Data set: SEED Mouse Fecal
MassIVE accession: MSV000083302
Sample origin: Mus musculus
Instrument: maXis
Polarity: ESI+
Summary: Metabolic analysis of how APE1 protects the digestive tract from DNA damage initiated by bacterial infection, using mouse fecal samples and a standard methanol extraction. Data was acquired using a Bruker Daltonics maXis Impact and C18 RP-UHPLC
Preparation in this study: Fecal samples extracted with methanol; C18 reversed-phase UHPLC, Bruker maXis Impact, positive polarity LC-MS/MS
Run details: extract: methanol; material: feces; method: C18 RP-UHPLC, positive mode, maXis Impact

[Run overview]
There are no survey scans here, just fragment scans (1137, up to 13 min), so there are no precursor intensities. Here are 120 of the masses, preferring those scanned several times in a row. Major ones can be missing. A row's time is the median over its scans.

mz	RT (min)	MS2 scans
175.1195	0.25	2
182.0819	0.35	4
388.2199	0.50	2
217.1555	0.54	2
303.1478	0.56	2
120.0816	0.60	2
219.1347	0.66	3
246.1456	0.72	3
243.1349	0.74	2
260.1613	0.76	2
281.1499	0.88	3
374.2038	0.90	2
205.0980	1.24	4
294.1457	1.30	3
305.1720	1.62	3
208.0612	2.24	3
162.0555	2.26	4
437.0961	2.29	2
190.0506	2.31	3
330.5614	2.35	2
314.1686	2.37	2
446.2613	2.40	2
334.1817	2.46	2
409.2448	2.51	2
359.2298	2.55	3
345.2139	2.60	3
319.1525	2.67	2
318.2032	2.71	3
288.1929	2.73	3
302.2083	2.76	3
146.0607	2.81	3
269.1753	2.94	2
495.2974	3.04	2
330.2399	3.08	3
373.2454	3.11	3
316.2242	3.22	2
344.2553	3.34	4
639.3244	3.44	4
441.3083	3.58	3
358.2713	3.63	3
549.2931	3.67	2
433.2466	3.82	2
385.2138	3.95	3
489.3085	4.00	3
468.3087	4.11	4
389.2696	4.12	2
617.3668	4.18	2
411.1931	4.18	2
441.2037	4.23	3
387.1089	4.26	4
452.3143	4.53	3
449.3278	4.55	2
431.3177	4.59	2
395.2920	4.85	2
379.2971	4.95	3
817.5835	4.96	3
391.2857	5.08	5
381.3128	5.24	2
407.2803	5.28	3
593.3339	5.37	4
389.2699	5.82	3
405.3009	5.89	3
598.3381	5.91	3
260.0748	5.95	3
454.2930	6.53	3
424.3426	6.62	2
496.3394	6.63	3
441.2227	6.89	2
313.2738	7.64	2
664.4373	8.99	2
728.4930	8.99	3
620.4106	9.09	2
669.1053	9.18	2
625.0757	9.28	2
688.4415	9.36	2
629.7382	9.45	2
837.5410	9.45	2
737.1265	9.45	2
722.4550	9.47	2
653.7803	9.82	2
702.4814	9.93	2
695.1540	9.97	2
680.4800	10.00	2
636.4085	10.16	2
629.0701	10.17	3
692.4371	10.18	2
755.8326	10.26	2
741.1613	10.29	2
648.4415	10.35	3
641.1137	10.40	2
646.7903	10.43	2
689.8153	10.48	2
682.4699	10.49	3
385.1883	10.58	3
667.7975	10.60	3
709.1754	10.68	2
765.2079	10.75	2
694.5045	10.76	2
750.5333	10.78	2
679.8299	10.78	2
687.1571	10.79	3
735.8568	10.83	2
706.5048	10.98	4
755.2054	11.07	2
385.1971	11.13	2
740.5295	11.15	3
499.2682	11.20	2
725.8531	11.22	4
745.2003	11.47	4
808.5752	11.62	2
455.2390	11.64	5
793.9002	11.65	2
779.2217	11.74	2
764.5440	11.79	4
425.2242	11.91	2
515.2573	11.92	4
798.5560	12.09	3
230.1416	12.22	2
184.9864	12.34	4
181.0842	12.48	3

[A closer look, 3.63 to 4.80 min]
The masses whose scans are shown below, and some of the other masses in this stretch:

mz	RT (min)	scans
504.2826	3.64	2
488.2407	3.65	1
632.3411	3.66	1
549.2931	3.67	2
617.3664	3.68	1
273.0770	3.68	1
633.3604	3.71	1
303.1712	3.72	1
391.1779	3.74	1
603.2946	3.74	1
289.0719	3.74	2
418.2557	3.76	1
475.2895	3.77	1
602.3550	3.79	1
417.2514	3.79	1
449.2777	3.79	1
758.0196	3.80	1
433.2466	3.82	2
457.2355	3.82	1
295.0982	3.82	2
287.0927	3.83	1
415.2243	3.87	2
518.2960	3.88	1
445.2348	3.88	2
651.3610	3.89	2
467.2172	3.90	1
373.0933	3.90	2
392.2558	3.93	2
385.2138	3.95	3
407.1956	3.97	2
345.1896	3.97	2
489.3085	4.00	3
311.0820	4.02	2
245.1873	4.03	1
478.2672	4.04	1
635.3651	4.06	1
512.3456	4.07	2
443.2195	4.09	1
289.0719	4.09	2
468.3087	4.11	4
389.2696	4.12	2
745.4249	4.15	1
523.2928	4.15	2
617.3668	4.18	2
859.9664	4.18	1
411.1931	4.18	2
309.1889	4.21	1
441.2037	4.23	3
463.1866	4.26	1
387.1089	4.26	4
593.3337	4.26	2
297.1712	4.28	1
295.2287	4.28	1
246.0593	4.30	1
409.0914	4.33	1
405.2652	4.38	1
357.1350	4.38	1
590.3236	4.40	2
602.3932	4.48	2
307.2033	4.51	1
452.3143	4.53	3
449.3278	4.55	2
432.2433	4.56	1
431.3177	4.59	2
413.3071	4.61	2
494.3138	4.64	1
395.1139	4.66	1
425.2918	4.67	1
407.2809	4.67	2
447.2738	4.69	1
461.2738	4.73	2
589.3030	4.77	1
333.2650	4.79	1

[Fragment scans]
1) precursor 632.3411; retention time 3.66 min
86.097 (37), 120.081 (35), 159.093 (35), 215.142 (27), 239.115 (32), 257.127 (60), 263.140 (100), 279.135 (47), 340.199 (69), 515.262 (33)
Small ions: 120.081 C8H10N+, 86.097 C5H12N+. Possible markers: 120.081 (phenylalanine immonium), 86.097 (leucine or isoleucine immonium). No confident formula. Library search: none.

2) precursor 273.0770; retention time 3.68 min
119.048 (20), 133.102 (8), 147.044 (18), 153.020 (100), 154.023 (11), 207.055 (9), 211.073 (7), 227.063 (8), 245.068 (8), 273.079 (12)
Composition C15H13O5+; not identified further.
Ranked candidates for C15H12O5 [M+H]+: Naringenin chalcone, O=C(C=Cc1ccc(O)cc1)c1c(O)cc(O)cc1O: 0.23; naringenin, O=C1CC(c2ccc(O)cc2)Oc2cc(O)cc(O)c21: 0.07; none of these: 0.70
Peak assignments: 147.044 C9H7O2+ (C6H6O3 lost); 153.020 C7H5O4+ (C8H8O lost); 273.079 C15H13O5+ (precursor)

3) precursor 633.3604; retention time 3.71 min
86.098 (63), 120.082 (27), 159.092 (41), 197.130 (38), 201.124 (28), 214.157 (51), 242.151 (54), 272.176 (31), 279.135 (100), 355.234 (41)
Best ion formula, uncertain: C31H49N6O8+.
Peak assignments: 86.098 C5H12N+; 120.082 C8H10N+; 159.092 C10H11N2+; 197.130 C10H17N2O2+; 201.124 C9H17N2O3+; 214.157 C10H20N3O2+; 242.151 C11H20N3O3+; 272.176 C16H22N3O+

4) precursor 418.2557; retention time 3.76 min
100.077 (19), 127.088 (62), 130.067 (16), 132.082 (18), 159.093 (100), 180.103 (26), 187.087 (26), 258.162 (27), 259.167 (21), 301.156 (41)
Small ions: 132.082 C9H10N+, 127.088 C6H11N2O+, 100.077 C5H10NO+. No confident formula. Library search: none.

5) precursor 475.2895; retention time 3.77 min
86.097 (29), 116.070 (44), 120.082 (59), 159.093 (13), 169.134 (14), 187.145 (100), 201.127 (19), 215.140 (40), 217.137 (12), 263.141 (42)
Ion C25H39N4O5+, likely [M+H]+ of C25H38N4O5; structure open. Likely class: Polypeptides.
Peak assignments: 86.097 C5H12N+; 116.070 C5H10NO2+; 120.082 C8H10N+; 159.093 C10H11N2+; 169.134 C9H17N2O+; 187.145 C9H19N2O2+; 201.127 C12H15N3+•; 215.140 C10H19N2O3+; 263.141 C14H19N2O3+

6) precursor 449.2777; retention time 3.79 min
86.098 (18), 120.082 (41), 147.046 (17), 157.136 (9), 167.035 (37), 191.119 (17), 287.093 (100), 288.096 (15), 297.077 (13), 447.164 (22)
Best ion formula, uncertain: C23H37N4O5+. A better scan would help confirm this. Much of the strong signal is not assigned to this ion.

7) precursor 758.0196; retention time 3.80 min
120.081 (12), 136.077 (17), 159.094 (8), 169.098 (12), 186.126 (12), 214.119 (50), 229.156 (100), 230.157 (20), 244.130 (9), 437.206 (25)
Small ions: 120.081 C8H10N+. No confident formula. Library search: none.

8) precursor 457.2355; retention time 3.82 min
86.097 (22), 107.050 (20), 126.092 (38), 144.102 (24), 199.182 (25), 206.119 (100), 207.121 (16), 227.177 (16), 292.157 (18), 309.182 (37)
Small ions: 86.097 C5H12N+. Possible markers: 86.097 (leucine or isoleucine immonium). No confident formula. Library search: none.

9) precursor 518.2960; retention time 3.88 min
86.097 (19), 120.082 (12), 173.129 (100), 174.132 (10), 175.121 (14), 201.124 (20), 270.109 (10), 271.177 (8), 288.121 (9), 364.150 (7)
Small ions: 120.082 C8H10N+, 86.097 C5H12N+. Possible markers: 86.097 (leucine or isoleucine immonium). No confident formula. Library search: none.

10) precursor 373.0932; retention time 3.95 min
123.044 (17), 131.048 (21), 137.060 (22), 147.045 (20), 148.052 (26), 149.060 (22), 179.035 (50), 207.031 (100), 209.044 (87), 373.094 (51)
Tentatively COc1c2c(cc3ccc(=O)oc13)OC(c1ccc(O)c(O)c1)C(CO)O2 or a related isomer (C19H16O8, [M+H]+).
Ranked candidates for C19H16O8 [M+H]+: COc1c2c(cc3ccc(=O)oc13)OC(c1ccc(O)c(O)c1)C(CO)O2: 0.17; COc1cc2ccc(=O)oc2c2c1OC(c1ccc(O)c(O)c1)C(CO)O2 (in silico): 0.08; COc1cc2ccc(=O)oc2c2c1OC(CO)C(c1ccc(O)c(O)c1)O2 (in silico): 0.04; none of these: 0.71
Peak assignments: 123.044 C7H7O2+; 137.060 C8H9O2+; 147.045 C9H7O2+; 148.052 C9H8O2+•; 149.060 C9H9O2+; 179.035 C9H7O4+ (C10H10O4 lost); 207.031 C10H7O5+ (C9H10O3 lost); 209.044 C10H9O5+ (C9H8O3 lost); 373.094 C19H17O8+ (precursor)

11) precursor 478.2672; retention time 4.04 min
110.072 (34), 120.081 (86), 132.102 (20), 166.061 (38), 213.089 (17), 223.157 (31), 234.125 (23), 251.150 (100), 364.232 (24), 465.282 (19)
Small ions: 120.081 C8H10N+. Possible markers: 120.081 (phenylalanine immonium). No confident formula. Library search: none.

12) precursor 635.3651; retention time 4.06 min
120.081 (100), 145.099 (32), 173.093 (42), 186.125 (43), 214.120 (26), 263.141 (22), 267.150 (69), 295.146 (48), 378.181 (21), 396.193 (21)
Small ions: 120.081 C8H10N+. Possible markers: 120.081 (phenylalanine immonium). No confident formula. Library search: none.

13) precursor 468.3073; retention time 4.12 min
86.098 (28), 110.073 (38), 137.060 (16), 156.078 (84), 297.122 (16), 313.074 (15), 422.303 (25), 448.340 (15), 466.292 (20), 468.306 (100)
Best ion formula, uncertain: C24H42N3O6+.
Peak assignments: 86.098 C5H12N+; 110.073 C5H8N3+; 137.060 C8H9O2+; 156.078 C6H10N3O2+; 297.122 C14H19NO6+•; 422.303 C23H40N3O4+ (CH2O2 lost); 468.306 C24H42N3O6+ (precursor)

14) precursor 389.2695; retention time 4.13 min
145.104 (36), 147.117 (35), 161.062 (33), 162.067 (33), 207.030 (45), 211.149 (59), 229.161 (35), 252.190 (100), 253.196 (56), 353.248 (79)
Precursor loses 2 H2O to 353.248. No confident formula. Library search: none.

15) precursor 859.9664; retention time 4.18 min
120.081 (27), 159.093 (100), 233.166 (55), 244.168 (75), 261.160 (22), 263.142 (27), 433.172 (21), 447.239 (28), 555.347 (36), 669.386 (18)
Small ions: 120.081 C8H10N+. Possible markers: 120.081 (phenylalanine immonium). No confident formula. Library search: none.

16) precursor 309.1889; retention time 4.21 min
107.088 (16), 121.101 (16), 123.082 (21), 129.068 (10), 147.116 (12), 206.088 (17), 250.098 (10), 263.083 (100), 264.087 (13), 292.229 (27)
Small ions: 121.101 C9H13+. No confident formula. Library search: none.

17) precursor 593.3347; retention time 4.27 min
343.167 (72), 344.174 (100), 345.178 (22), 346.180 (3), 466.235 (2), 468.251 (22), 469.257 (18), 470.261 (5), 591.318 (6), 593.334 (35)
Ion C33H45N4O6+, likely [M+H]+ of C33H44N4O6; structure open. Likely class: Tetrapyrroles and derivatives.
Ranked candidates for C33H44N4O6 [M+H]+: CCC1=C(C)C(=O)NC1CC1=NC(=Cc2[nH]c(CC3NC(=O)C(CC)C3C)c(C)c2CCC(=O)O)C(CCC(=O)O)=C1C (in silico): 0.12; CCC=C(C)C(Cc1[nH]c(C=C2N=C(CC3NC(=O)C(C)=C3CC)C(C)=C2CCC(=O)O)c(CCC(=O)O)c1C)NC=O: 0.04; none of these: 0.84
Peak assignments: 343.167 C19H23N2O4+; 344.174 C19H24N2O4+•; 468.251 C26H34N3O5+ (C7H11NO lost); 469.257 C26H35N3O5+•; 593.334 C33H45N4O6+ (precursor)

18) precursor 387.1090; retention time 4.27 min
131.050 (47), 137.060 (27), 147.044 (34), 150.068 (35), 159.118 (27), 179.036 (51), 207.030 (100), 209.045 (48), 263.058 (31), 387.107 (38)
Ion C20H19O8+, likely [M+H]+ of C20H18O8; structure open. Likely class: Coumarinolignans.
Ranked candidates for C20H18O8 [M+H]+: Cleomiscosin B, COc1cc(C2Oc3c(c(OC)cc4ccc(=O)oc34)OC2CO)ccc1O: 0.13; Cleomiscosin A, COc1cc(C2Oc3c(OC)cc4ccc(=O)oc4c3OC2CO)ccc1O: 0.12; none of these: 0.75
Peak assignments: 131.050 C9H7O+; 137.060 C8H9O2+; 147.044 C9H7O2+; 150.068 C9H10O2+•; 159.118 C12H15+; 179.036 C9H7O4+; 207.030 C10H7O5+ (C10H12O3 lost); 209.045 C10H9O5+ (C10H10O3 lost); 263.058 C13H11O6+ (C7H8O2 lost); 387.107 C20H19O8+ (precursor)

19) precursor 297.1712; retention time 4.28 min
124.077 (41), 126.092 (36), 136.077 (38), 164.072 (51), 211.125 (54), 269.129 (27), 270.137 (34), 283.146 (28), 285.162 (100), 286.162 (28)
Best ion formula, uncertain: C16H25O5+. A better scan would help confirm this. Much of the strong signal is not assigned to this ion.

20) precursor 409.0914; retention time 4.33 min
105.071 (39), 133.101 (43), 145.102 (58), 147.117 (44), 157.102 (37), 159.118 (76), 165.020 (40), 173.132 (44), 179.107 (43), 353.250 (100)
Appears at about the same time as scan 18, and the two masses fit one molecule, C20H18O8, as [M+H]+ there and [M+Na]+ here. That would make the ion C20H18NaO8+.

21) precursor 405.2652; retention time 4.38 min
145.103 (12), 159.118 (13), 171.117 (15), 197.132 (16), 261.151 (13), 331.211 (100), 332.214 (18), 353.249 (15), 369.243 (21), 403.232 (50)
Composition C24H37O5+; not identified further. Much of the strong signal is not assigned to this ion.

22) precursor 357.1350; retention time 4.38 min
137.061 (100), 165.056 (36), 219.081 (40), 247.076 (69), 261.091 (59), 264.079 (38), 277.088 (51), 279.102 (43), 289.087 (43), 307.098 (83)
Tentatively Balanophonin, COc1cc(C2Oc3c(OC)cc(C=CC=O)cc3C2CO)ccc1O or a related isomer (C20H20O6, [M+H]+).
Ranked candidates for C20H20O6 [M+H]+: Balanophonin, COc1cc(C2Oc3c(OC)cc(C=CC=O)cc3C2CO)ccc1O: 0.43; COc1cc2c(cc1O)-c1c(OC)cc(C=CC=O)cc1C(CO)C2O: 0.04; none of these: 0.53
Peak assignments: 137.061 C8H9O2+; 165.056 C9H9O3+ (C11H12O3 lost); 219.081 C16H11O+ (C4H10O5 lost); 247.076 C17H11O2+; 261.091 C18H13O2+; 264.079 C17H12O3+•; 277.088 C18H13O3+; 279.102 C18H15O3+ (C2H6O3 lost); 289.087 C19H13O3+; 307.098 C19H15O4+

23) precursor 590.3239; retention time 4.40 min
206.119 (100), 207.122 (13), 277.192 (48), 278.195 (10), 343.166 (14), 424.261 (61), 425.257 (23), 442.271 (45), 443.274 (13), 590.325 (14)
Best ion formula, uncertain: C34H44N3O6+.
Ranked candidates for C34H43N3O6 [M+H]+: O=C(CCc1ccc(O)cc1)NCCCCN(CCCNC(=O)CCc1ccc(O)cc1)C(=O)CCc1ccc(O)cc1 (in silico): 0.14; none of these: 0.86
Peak assignments: 206.119 C12H16NO2+; 277.192 C16H25N2O2+; 343.166 C19H23N2O4+; 424.261 C25H34N3O3+ (C9H10O3 lost); 442.271 C25H36N3O4+ (C9H8O2 lost); 590.325 C34H44N3O6+ (precursor)

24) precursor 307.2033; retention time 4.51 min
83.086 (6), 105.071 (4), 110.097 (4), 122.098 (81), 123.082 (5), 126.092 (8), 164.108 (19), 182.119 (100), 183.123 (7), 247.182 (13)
Best ion formula, uncertain: C17H27N2O3+.
Peak assignments: 83.086 C6H11+; 105.071 C8H9+; 110.097 C7H12N+ (C10H15NO3 lost); 122.098 C8H12N+ (C9H15NO3 lost); 123.082 C8H11O+ (C9H16N2O2 lost); 126.092 C7H12NO+ (C10H15NO2 lost); 164.108 C10H14NO+ (C7H13NO2 lost); 182.119 C10H16NO2+ (C7H11NO lost); 247.182 C15H23N2O+ (C2H4O2 lost)

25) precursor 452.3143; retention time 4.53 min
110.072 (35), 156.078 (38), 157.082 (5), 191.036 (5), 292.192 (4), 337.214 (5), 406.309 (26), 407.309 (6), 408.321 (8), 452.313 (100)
Ion C24H42N3O5+, likely [M+H]+ of C24H41N3O5; structure open. Likely class: Carboxylic acids and derivatives.
Ranked candidates for C24H41N3O5 [M+H]+: O=C(O)CCCCCCCCCCCCCCCCC(=O)NC(Cc1cnc[nH]1)C(=O)O (in silico): 0.12; O=C(CCCCCCCC1OC1CCCCCCCCO)NC(Cc1cnc[nH]1)C(=O)O (in silico): 0.04; none of these: 0.84
Peak assignments: 110.072 C5H8N3+; 156.078 C6H10N3O2+; 191.036 C10H7O4+; 292.192 C17H26NO3+ (C7H16N2O2 lost); 337.214 C18H29N2O4+ (C6H13NO lost); 406.309 C23H40N3O3+ (CH2O2 lost); 452.313 C24H42N3O5+ (precursor)

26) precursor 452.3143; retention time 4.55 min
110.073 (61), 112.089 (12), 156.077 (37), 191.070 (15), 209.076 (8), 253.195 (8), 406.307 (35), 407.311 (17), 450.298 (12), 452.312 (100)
Best ion formula, uncertain: C24H42N3O5+.
Ranked candidates for C24H41N3O5 [M+H]+: O=C(O)CCCCCCCCCCCCCCCCC(=O)NC(Cc1cnc[nH]1)C(=O)O (in silico): 0.12; none of these: 0.88
Peak assignments: 110.073 C5H8N3+; 156.077 C6H10N3O2+; 191.070 C9H9N3O2+•; 406.307 C23H40N3O3+ (CH2O2 lost); 452.312 C24H42N3O5+ (precursor)

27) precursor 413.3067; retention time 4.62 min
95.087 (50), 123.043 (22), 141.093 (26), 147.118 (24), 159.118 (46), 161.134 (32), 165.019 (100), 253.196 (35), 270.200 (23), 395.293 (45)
Composition C27H41O3+; not identified further. Likely class: Steroids and steroid derivatives.
Peak assignments: 95.087 C7H11+; 147.118 C11H15+; 159.118 C12H15+; 161.134 C12H17+; 253.196 C19H25+ (C8H16O3 lost); 270.200 C19H26O+•

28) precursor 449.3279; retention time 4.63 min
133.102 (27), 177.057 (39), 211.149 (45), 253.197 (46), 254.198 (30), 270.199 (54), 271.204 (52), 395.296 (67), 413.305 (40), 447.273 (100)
Composition C27H45O5+; not identified further.
Peak assignments: 133.102 C10H13+; 177.057 C10H9O3+; 211.149 C16H19+; 270.199 C19H26O+•; 395.296 C27H39O2+ (3 H2O lost); 413.305 C27H41O3+ (2 H2O lost)

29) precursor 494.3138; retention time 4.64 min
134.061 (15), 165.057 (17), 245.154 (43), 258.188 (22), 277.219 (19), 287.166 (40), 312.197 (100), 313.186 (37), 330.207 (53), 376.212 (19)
Ion C27H44NO7+, likely [M+H]+ of C27H43NO7; structure open. A better scan would help confirm this.
Peak assignments: 134.061 C8H8NO+; 165.057 C12H7N+•; 245.154 C16H21O2+; 258.188 C17H24NO+; 277.219 C18H29O2+; 287.166 C18H23O3+; 330.207 C20H28NO3+ (C7H16O4 lost); 376.212 C21H30NO5+ (C6H14O2 lost)

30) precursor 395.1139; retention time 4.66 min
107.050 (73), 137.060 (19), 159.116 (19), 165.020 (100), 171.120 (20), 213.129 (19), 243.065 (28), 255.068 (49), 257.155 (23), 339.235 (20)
Ion C22H19O7+, likely [M+H]+ of C22H18O7; structure open.

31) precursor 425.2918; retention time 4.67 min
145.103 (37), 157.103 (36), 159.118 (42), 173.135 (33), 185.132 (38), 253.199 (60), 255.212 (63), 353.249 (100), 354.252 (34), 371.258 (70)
Ion C24H41O6+, likely [M+H]+ of C24H40O6; structure open. Likely class: Steroids and steroid derivatives. A better scan would help confirm this.
Ranked candidates for C24H40O6 [M+H]+: CC(CCC(=O)O)C1CCC2C3C(O)C(O)C4CC(O)CCC4(C)C3CC(O)C12C: 0.15; CC(CCC(=O)O)C1(O)CCC2C3C(O)CC4CC(O)CCC4(C)C3CC(O)C21C: 0.11; CC(CCC(=O)O)C1C(O)CC2C3C(O)CC4CC(O)CCC4(C)C3CC(O)C21C: 0.07; 1beta-Hydroxycholic acid, CC(CCC(=O)O)C1CCC2C3C(O)CC4CC(O)CC(O)C4(C)C3CC(O)C12C: 0.07; none of these: 0.60
Peak assignments: 145.103 C11H13+; 157.103 C12H13+; 159.118 C12H15+; 185.132 C14H17+; 353.249 C24H33O2+; 371.258 C24H35O3+ (3 H2O lost)

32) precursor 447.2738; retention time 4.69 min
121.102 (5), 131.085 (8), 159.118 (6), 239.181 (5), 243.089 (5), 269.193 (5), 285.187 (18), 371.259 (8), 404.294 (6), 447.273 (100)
Appears at about the same time as scan 31, and the two masses fit one molecule, C24H40O6, as [M+H]+ there and [M+Na]+ here. That would make the ion C24H40NaO6+.
Peak assignments: 121.102 C9H13+; 131.085 C10H11+; 159.118 C12H15+; 239.181 C18H23+; 243.089 C11H15O6+; 447.273 C24H40NaO6+ (precursor)

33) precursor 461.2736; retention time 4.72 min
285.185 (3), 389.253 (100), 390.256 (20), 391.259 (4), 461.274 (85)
Ion C21H42NaO9+, likely [M+Na]+ of C21H42O9; structure open.
Ranked candidates for C21H42O9 [M+Na]+: CC(O)COC(C)COC(C)COC(C)COC(C)COC(C)COCCC(=O)O: 0.24; CC(O)COC(C)COC(C)COC(C)COC(C)COC(C)COC(C)C(=O)O (in silico): 0.11; none of these: 0.65

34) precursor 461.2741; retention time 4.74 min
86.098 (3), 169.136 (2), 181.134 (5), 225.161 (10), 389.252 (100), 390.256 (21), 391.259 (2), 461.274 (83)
Ion C21H42NaO9+, likely [M+Na]+ of C21H42O9; structure open. A better scan would help confirm this.
Ranked candidates for C21H42O9 [M+Na]+: CC(O)COC(C)COC(C)COC(C)COC(C)COC(C)COCCC(=O)O: 0.17; CC(O)COC(C)COC(C)COC(C)COC(C)COC(C)COC(C)C(=O)O (in silico): 0.08; none of these: 0.75
Peak assignments: 389.252 C18H38NaO7+ (C3H4O2 lost); 461.274 C21H42NaO9+ (precursor)

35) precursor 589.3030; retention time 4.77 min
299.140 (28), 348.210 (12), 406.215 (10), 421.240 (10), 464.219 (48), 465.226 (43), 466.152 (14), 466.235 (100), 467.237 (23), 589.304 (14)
Ion C33H41N4O6+, likely [M+H]+ of C33H40N4O6; structure open. Likely class: Tetrapyrroles and derivatives.
Ranked candidates for C33H40N4O6 [M+H]+: CC=C1C(=CC2=NC(=Cc3[nH]c(CC4NC(=O)C(CC)=C4C)c(C)c3CCC(=O)O)C(CCC(=O)O)=C2C)NC(=O)C1C (in silico): 0.13; none of these: 0.87
Peak assignments: 299.140 C17H19N2O3+; 348.210 C22H26N3O+; 406.215 C24H28N3O3+ (C9H13NO3 lost); 464.219 C26H30N3O5+ (C7H11NO lost); 465.226 C28H33O6+ (C5H8N4 lost); 466.235 C26H32N3O5+ (C7H9NO lost); 589.304 C33H41N4O6+ (precursor)

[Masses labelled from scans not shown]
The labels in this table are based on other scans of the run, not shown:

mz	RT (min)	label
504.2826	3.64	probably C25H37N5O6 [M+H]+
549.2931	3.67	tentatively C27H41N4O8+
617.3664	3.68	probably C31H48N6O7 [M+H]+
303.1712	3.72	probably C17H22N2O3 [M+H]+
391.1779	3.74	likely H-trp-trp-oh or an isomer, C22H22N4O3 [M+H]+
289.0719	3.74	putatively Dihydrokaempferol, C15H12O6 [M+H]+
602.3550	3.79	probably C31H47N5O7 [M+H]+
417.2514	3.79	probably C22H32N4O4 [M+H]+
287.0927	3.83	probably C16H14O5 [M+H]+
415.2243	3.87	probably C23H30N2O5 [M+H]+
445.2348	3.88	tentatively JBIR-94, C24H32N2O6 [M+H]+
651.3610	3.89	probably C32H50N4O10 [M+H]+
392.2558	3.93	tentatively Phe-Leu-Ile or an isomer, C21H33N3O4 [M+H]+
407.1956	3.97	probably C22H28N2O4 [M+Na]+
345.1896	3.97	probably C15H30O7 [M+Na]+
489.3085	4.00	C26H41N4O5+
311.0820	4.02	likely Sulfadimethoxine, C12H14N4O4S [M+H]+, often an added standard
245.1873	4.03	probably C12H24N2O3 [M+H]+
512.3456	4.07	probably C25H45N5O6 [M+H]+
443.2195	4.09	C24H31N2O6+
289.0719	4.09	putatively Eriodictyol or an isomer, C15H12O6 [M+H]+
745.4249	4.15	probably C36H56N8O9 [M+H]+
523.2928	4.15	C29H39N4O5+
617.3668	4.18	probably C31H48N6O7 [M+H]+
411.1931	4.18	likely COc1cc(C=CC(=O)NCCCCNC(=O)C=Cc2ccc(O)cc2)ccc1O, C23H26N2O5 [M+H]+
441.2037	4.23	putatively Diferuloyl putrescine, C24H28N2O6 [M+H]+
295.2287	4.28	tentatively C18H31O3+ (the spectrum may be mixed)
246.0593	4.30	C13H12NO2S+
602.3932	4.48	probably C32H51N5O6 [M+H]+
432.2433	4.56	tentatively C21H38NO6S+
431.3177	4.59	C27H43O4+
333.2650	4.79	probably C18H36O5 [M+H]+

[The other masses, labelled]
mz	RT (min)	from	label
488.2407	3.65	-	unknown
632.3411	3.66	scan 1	unknown
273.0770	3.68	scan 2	C15H13O5+
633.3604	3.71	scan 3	tentatively C31H49N6O8+
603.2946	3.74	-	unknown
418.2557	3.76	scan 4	unknown
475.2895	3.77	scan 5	probably C25H38N4O5 [M+H]+
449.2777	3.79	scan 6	tentatively C23H37N4O5+ (the spectrum may be mixed)
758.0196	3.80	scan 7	unknown
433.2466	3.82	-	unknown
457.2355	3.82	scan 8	unknown
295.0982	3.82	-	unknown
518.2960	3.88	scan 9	unknown
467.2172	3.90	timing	probably [M+Na]+ of the molecule that gives 445.2348 (tentatively JBIR-94)
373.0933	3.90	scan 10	tentatively COc1c2c(cc3ccc(=O)oc13)OC(c1ccc(O)c(O)c1)C(CO)O2 or an isomer, C19H16O8 [M+H]+
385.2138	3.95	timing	probably [M+H]+ of the molecule that gives 407.1956 (C22H28N2O4)
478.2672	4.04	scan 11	unknown
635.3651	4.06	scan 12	unknown
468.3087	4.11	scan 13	tentatively C24H42N3O6+
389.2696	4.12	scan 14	unknown
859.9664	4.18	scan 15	unknown
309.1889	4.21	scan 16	unknown
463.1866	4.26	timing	probably [M+Na]+ of the molecule that gives 441.2037 (putatively Diferuloyl putrescine)
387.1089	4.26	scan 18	probably C20H18O8 [M+H]+
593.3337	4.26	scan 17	probably C33H44N4O6 [M+H]+
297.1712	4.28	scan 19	tentatively C16H25O5+ (the spectrum may be mixed)
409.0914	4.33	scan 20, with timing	probably [M+Na]+ of the molecule that gives 387.1089 (C20H18O8)
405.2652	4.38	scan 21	probably C24H37O5+ (the spectrum may be mixed)
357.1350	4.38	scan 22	tentatively Balanophonin or an isomer, C20H20O6 [M+H]+
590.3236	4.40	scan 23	tentatively C34H44N3O6+
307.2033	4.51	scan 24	tentatively C17H27N2O3+
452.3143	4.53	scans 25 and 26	probably C24H41N3O5 [M+H]+
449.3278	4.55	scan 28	C27H45O5+
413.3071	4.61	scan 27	C27H41O3+
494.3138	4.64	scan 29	probably C27H43NO7 [M+H]+
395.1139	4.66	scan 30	probably C22H18O7 [M+H]+
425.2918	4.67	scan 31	probably C24H40O6 [M+H]+
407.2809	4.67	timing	probably [M+H-H2O]+ of the molecule that gives 425.2918 (C24H40O6)
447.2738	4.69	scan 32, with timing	probably [M+Na]+ of the molecule that gives 425.2918 (C24H40O6)
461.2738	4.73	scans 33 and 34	probably C21H42O9 [M+Na]+
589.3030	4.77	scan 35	probably C33H40N4O6 [M+H]+

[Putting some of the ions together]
- At 3.88 min, 2 masses probably come from one molecule, tentatively JBIR-94 (C24H32N2O6): 445.2348 [M+H]+ and 467.2172 [M+Na]+.
- At 3.97 min, 2 masses probably come from one molecule, C22H28N2O4: 407.1956 [M+Na]+ and 385.2138 [M+H]+.
- At 4.23 min, 2 masses probably come from one molecule, putatively Diferuloyl putrescine (C24H28N2O6): 441.2037 [M+H]+ and 463.1866 [M+Na]+.
- At 4.26 min, 2 masses probably come from one molecule, C20H18O8: 387.1089 [M+H]+ and 409.0914 [M+Na]+.
- At 4.67 min, 3 masses probably come from one molecule, C24H40O6: 425.2918 [M+H]+, 447.2738 [M+Na]+ and 407.2809 [M+H-H2O]+.